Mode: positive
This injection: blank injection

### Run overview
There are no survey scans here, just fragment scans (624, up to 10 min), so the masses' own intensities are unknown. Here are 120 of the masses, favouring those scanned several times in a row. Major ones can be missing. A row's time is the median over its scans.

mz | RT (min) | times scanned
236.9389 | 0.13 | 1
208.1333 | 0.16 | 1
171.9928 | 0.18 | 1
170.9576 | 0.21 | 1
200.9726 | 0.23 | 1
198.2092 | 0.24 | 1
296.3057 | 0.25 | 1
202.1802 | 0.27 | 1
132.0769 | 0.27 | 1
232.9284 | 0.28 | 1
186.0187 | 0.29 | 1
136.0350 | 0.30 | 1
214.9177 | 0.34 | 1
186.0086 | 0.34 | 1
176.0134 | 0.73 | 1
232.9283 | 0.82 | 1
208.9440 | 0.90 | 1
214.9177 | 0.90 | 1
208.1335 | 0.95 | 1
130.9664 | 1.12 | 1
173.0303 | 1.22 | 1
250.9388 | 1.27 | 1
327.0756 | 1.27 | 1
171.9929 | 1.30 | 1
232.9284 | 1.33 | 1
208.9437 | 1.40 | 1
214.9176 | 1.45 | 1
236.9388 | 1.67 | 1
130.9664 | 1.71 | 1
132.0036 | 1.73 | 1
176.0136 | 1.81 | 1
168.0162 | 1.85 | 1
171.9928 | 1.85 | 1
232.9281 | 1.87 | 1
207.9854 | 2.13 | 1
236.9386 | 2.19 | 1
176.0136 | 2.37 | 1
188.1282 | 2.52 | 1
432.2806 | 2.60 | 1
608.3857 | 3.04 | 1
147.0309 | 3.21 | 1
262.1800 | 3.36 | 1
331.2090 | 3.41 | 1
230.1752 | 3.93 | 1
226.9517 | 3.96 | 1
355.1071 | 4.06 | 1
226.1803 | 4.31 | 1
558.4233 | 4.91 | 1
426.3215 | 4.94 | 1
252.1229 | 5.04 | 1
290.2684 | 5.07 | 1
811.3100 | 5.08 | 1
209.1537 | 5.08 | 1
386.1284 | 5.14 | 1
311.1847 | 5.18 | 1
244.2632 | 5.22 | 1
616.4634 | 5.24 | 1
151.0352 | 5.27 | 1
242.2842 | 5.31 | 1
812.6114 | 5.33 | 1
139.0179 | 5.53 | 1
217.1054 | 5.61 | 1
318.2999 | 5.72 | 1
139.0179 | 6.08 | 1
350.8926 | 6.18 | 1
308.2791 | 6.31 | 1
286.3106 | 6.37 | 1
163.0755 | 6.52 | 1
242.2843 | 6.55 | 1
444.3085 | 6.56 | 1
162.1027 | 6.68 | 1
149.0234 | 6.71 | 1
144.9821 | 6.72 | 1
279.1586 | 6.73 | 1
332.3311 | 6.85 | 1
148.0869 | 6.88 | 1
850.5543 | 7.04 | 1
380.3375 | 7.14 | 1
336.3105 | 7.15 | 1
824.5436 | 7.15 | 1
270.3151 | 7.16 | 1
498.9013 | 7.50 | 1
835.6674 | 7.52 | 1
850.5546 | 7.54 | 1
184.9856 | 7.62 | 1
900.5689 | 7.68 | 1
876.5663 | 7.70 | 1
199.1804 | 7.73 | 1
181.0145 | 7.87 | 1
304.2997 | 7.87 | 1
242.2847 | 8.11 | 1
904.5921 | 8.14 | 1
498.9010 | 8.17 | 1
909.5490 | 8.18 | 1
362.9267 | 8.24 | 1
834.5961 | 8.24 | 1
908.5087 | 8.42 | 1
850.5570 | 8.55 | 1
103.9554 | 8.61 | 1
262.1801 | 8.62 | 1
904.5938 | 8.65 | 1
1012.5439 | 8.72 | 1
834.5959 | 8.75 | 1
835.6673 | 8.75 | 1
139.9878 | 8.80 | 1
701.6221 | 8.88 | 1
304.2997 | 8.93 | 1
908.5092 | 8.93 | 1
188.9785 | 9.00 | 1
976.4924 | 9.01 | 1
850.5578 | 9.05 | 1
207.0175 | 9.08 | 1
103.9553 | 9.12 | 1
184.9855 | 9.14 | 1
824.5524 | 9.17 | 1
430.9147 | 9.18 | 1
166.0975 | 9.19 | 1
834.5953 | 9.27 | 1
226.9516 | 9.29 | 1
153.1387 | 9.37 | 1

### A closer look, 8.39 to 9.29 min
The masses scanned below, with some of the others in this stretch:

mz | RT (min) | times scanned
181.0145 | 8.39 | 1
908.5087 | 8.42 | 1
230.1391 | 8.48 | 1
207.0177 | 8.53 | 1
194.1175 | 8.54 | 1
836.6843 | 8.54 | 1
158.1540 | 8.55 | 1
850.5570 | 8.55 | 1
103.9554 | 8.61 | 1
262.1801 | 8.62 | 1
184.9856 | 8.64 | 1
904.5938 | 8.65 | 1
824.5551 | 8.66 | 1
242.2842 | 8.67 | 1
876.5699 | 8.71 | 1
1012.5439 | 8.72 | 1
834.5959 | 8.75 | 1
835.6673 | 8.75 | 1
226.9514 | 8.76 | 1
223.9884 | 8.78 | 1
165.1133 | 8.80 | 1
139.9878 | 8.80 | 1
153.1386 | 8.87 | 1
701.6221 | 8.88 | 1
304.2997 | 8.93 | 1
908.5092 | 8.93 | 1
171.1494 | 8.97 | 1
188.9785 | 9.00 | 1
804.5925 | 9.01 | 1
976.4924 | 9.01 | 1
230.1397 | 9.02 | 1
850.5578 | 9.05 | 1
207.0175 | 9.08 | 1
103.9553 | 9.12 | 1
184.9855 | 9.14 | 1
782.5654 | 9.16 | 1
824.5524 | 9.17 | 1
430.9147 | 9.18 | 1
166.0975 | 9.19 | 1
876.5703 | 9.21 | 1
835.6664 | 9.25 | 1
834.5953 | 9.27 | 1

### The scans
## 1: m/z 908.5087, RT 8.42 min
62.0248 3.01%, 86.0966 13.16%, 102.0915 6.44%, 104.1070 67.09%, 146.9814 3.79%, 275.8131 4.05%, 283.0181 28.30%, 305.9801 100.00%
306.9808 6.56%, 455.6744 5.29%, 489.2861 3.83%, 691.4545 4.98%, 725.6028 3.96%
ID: Formula: undetermined. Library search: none.

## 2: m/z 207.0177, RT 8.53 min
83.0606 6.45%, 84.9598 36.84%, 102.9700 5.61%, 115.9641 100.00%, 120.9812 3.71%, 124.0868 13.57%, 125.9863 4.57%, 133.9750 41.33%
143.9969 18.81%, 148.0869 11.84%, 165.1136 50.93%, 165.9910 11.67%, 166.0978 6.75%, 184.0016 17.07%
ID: Formula: undetermined. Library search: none.

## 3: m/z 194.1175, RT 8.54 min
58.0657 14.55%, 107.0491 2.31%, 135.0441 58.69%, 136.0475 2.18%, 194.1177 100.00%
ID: [M]+ of C11H16NO2; best candidate, uncertain: (4-carboxyphenyl)methyl-trimethylazanium, C[N+](C)(C)Cc1ccc(C(=O)O)cc1. Estimated probability 0.58.
Peak formulas, by exact mass: m/z 194.1177 precursor; m/z 135.0441 C8H7O2+ (loss of C3H9N); m/z 58.0657 C3H8N+ (loss of C8H8O2)
Possible structures for C11H16NO2 [M]+ (probability): (4-carboxyphenyl)methyl-trimethylazanium, C[N+](C)(C)Cc1ccc(C(=O)O)cc1: 0.58; (3-carboxyphenyl)methyl-trimethylazanium, C[N+](C)(C)Cc1cccc(C(=O)O)c1: 0.06; other: 0.36

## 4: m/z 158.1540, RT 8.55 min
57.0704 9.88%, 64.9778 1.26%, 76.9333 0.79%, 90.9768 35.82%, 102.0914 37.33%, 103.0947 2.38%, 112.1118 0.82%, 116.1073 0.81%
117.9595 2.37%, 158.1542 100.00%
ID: Likely formula C9H19NO ([M+H]+, ion C9H20NO+). Estimated probability 0.89.
Peak formulas, by exact mass: m/z 158.1542 precursor; m/z 102.0914 C5H12NO+ (loss of C4H8); m/z 57.0704 C4H9+ (loss of C5H11NO)

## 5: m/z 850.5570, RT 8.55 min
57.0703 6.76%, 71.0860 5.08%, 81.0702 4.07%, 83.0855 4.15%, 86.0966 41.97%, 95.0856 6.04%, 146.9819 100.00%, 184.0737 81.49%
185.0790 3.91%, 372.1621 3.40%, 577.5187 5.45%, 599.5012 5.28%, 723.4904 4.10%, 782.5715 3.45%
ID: Formula: undetermined. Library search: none.

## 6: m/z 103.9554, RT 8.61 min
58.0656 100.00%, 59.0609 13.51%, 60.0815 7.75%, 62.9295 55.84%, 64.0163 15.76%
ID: Formula: undetermined. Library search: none.

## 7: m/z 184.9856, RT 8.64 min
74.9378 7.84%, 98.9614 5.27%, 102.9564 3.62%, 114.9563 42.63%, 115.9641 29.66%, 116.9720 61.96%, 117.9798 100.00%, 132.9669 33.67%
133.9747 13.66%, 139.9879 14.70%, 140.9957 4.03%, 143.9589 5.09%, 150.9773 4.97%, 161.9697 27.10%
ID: Likely inorganic or metal-containing ion. Estimated probability 0.80.

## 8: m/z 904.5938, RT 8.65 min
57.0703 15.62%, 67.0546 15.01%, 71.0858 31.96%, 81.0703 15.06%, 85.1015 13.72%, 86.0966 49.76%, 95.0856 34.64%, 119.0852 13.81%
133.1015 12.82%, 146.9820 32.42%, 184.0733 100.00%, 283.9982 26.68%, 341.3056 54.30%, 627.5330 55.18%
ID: Tentative composition C47H87NO13P+. This ion alone may not settle the call. Estimated probability 0.79.
Peak formulas, by exact mass: m/z 627.5330 C41H71O4+; m/z 341.3056 C21H41O3+; m/z 184.0733 C5H15NO4P+; m/z 133.1015 C10H13+; m/z 119.0852 C9H11+; m/z 95.0856 C7H11+; m/z 85.1015 C6H13+; m/z 81.0703 C6H9+; m/z 71.0858 C5H11+; m/z 67.0546 C5H7+; m/z 57.0703 C4H9+

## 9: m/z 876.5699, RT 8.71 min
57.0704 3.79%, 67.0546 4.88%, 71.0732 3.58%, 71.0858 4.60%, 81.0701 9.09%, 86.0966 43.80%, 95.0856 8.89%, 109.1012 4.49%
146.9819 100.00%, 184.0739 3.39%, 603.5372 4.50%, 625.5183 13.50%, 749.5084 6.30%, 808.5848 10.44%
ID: Formula: undetermined. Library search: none.

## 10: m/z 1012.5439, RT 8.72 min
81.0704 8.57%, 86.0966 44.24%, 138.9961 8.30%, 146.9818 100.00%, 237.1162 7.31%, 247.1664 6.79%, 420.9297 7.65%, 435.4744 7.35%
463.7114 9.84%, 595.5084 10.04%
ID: Formula: undetermined. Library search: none.

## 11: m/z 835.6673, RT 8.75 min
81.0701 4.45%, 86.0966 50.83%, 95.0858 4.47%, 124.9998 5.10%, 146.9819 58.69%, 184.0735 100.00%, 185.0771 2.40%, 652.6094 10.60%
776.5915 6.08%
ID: Tentative composition C47H93N2NaO6P+. Estimated probability 0.60.
Peak formulas, by exact mass: m/z 776.5915 C44H84NNaO6P+ (loss of C3H9N); m/z 146.9819 C2H5NaO4P+; m/z 95.0858 C7H11+; m/z 86.0966 C5H12N+; m/z 81.0701 C6H9+

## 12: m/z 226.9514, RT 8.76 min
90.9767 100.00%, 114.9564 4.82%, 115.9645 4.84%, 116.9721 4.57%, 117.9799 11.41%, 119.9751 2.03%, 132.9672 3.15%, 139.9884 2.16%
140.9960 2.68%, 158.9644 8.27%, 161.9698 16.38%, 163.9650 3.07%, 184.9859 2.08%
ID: Likely salt cluster ion. Estimated probability 0.80.

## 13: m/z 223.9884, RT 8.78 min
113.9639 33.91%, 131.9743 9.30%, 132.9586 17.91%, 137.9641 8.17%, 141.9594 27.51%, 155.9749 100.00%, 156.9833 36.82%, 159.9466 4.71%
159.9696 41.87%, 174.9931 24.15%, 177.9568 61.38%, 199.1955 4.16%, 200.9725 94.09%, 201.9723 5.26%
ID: Likely inorganic or metal-containing ion. Estimated probability 0.80.

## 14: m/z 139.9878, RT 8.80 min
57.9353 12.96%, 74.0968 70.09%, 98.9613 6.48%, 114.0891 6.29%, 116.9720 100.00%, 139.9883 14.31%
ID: Likely inorganic or metal-containing ion. This scan alone may not settle the call. Estimated probability 0.78.

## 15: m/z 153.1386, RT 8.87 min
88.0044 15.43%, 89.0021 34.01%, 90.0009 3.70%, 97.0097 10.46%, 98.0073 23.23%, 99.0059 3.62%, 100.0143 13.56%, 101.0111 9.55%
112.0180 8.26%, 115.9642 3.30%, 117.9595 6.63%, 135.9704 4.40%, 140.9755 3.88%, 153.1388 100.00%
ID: Tentative composition C9H17N2+. This scan alone may not settle the call.

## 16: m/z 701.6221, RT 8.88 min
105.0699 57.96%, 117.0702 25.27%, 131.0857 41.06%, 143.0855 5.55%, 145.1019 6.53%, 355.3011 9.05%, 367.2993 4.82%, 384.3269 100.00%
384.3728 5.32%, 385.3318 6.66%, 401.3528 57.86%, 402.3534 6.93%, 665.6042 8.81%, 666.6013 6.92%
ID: Tentative composition C44H81N2O4+. Estimated probability 0.67.
Peak formulas, by exact mass: m/z 401.3528 C26H45N2O+; m/z 384.3269 C26H42NO+; m/z 367.2993 C26H39O+; m/z 355.3011 C25H39O+; m/z 145.1019 C11H13+; m/z 143.0855 C11H11+; m/z 131.0857 C10H11+; m/z 117.0702 C9H9+; m/z 105.0699 C8H9+
Possible structures for C44H80N2O4 [M+H]+ (probability): CCCCCCC(O)CCCCCCCCCCC(=O)NCc1cccc(CNC(=O)CCCCCCCCCCC(O)CCCCCC)c1: 0.53; other: 0.47

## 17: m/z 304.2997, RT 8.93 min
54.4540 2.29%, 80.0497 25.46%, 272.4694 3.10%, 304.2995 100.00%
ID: Composition C21H38N+; not identified further. Estimated probability 0.98. Class: Pyridines and derivatives. This scan alone may not settle the call.
Peak formulas, by exact mass: m/z 304.2995 precursor; m/z 80.0497 C5H6N+

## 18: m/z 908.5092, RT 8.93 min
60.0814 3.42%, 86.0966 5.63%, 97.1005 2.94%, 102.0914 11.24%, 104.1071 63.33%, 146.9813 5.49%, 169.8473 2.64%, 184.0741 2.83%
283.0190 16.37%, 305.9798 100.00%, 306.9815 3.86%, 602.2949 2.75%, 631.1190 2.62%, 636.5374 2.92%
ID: Formula: undetermined. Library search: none.

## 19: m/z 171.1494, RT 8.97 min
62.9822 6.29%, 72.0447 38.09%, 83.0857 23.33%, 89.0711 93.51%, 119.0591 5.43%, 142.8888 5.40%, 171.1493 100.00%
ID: Likely formula C9H18N2O ([M+H]+, ion C9H19N2O+). Estimated probability 0.89.
Peak formulas, by exact mass: m/z 171.1493 precursor; m/z 89.0711 C3H9N2O+ (loss of C6H10); m/z 83.0857 C6H11+ (loss of C3H8N2O); m/z 72.0447 C3H6NO+ (loss of C6H13N)
Possible structures for C9H18N2O [M+H]+ (probability): 3-Cyclohexyl-1,1-dimethylurea, CN(C)C(=O)NC1CCCCC1: 0.28; other: 0.72

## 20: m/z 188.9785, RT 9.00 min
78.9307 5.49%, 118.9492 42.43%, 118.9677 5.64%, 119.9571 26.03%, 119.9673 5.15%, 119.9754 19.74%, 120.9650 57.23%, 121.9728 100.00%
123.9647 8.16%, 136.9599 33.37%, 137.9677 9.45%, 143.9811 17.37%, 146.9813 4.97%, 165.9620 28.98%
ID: Likely inorganic or metal-containing ion. Estimated probability 0.80.

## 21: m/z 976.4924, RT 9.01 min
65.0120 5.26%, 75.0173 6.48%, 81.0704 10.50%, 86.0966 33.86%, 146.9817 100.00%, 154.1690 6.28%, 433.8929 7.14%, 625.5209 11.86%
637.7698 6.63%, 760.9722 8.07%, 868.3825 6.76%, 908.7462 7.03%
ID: Formula: undetermined. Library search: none.

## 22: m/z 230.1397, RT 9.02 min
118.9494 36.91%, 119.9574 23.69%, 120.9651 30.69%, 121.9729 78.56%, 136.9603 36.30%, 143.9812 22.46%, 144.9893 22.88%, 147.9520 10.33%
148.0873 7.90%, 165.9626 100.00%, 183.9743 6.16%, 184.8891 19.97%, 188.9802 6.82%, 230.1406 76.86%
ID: Composition C12H16N5+; not identified further. This scan alone may not settle the call. Some main peaks are unassigned, so the spectrum may be mixed.

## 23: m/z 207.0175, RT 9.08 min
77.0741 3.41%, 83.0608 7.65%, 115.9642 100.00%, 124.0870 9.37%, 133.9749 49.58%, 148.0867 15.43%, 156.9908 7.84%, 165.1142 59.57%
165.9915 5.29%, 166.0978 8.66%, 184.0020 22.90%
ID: Formula: undetermined. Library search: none.

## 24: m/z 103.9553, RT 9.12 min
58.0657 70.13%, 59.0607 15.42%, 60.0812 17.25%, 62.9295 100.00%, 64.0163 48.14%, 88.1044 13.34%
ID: Formula: undetermined. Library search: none.

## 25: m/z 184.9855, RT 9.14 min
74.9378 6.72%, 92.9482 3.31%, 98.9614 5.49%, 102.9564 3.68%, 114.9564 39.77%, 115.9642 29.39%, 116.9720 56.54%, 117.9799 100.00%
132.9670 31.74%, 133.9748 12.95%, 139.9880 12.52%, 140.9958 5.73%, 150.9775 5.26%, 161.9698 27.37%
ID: Likely inorganic or metal-containing ion. Estimated probability 0.80.

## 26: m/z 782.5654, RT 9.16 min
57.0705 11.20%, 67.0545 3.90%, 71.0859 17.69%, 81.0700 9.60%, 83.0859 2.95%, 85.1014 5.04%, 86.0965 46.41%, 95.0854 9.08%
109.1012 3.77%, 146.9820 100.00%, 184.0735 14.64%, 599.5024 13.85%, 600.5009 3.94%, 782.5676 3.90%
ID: Tentative composition C42H82NNaO8P+. Estimated probability 0.51.
Peak formulas, by exact mass: m/z 782.5676 precursor; m/z 146.9820 C2H5NaO4P+; m/z 95.0854 C7H11+; m/z 86.0965 C5H12N+; m/z 85.1014 C6H13+; m/z 81.0700 C6H9+; m/z 71.0859 C5H11+; m/z 57.0705 C4H9+

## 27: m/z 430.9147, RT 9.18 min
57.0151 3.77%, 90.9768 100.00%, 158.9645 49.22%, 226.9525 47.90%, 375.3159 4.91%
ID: Likely salt cluster ion. Estimated probability 0.84.

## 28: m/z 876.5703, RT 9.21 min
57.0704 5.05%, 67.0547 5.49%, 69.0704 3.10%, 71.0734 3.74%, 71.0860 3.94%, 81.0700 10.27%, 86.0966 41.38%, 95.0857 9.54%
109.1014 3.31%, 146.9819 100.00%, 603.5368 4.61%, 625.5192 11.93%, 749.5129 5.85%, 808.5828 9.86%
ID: Formula: undetermined. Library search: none.

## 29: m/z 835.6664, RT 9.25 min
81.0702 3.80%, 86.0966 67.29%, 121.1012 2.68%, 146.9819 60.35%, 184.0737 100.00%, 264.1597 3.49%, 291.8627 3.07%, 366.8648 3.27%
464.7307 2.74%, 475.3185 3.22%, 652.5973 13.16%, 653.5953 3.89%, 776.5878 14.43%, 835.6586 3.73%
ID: Tentative composition C47H93N2NaO6P+. Estimated probability 0.60.
Peak formulas, by exact mass: m/z 835.6586 precursor; m/z 146.9819 C2H5NaO4P+; m/z 86.0966 C5H12N+

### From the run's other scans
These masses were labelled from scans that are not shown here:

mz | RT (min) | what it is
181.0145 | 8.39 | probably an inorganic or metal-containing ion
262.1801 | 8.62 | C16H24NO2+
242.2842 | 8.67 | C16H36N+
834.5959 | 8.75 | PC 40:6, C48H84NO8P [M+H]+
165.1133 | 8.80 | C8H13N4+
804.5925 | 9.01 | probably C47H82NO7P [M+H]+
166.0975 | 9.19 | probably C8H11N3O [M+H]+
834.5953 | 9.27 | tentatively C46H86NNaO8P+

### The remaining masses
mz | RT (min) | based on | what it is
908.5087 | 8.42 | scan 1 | not assigned
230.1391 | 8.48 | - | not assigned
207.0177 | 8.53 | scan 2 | not assigned
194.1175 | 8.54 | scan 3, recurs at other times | tentatively (4-carboxyphenyl)methyl-trimethylazanium, C11H16NO2 [M]+, usually a lab contaminant (perhaps background, or a peak's tail)
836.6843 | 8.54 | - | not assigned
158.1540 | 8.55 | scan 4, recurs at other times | probably C9H19NO [M+H]+ (perhaps background, or a peak's tail)
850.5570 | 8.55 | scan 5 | not assigned
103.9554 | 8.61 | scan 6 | not assigned
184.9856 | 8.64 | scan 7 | probably an inorganic or metal-containing ion
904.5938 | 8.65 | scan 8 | tentatively C47H87NO13P+
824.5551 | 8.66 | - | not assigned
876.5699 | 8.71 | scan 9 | not assigned
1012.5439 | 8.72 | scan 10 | not assigned
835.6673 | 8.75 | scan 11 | tentatively C47H93N2NaO6P+
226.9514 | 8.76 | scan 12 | probably a salt cluster ion
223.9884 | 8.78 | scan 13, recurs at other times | probably an inorganic or metal-containing ion (perhaps background, or a peak's tail)
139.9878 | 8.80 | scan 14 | probably an inorganic or metal-containing ion
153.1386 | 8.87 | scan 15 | tentatively C9H17N2+
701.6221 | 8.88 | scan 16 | tentatively C44H81N2O4+
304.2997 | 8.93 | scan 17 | probably C21H38N+
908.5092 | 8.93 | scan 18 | not assigned
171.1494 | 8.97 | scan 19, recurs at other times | probably C9H18N2O [M+H]+ (perhaps background, or a peak's tail)
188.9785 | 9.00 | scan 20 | probably an inorganic or metal-containing ion
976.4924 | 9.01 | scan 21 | not assigned
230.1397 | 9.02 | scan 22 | probably C12H16N5+ (the spectrum may be mixed)
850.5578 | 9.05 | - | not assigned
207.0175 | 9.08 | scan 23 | not assigned
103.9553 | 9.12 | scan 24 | not assigned
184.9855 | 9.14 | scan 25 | probably an inorganic or metal-containing ion
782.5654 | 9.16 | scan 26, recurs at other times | tentatively C42H82NNaO8P+ (perhaps background, or a peak's tail)
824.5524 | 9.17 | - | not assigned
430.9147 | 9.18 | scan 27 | probably a salt cluster ion
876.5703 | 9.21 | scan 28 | not assigned
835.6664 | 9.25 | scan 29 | tentatively C47H93N2NaO6P+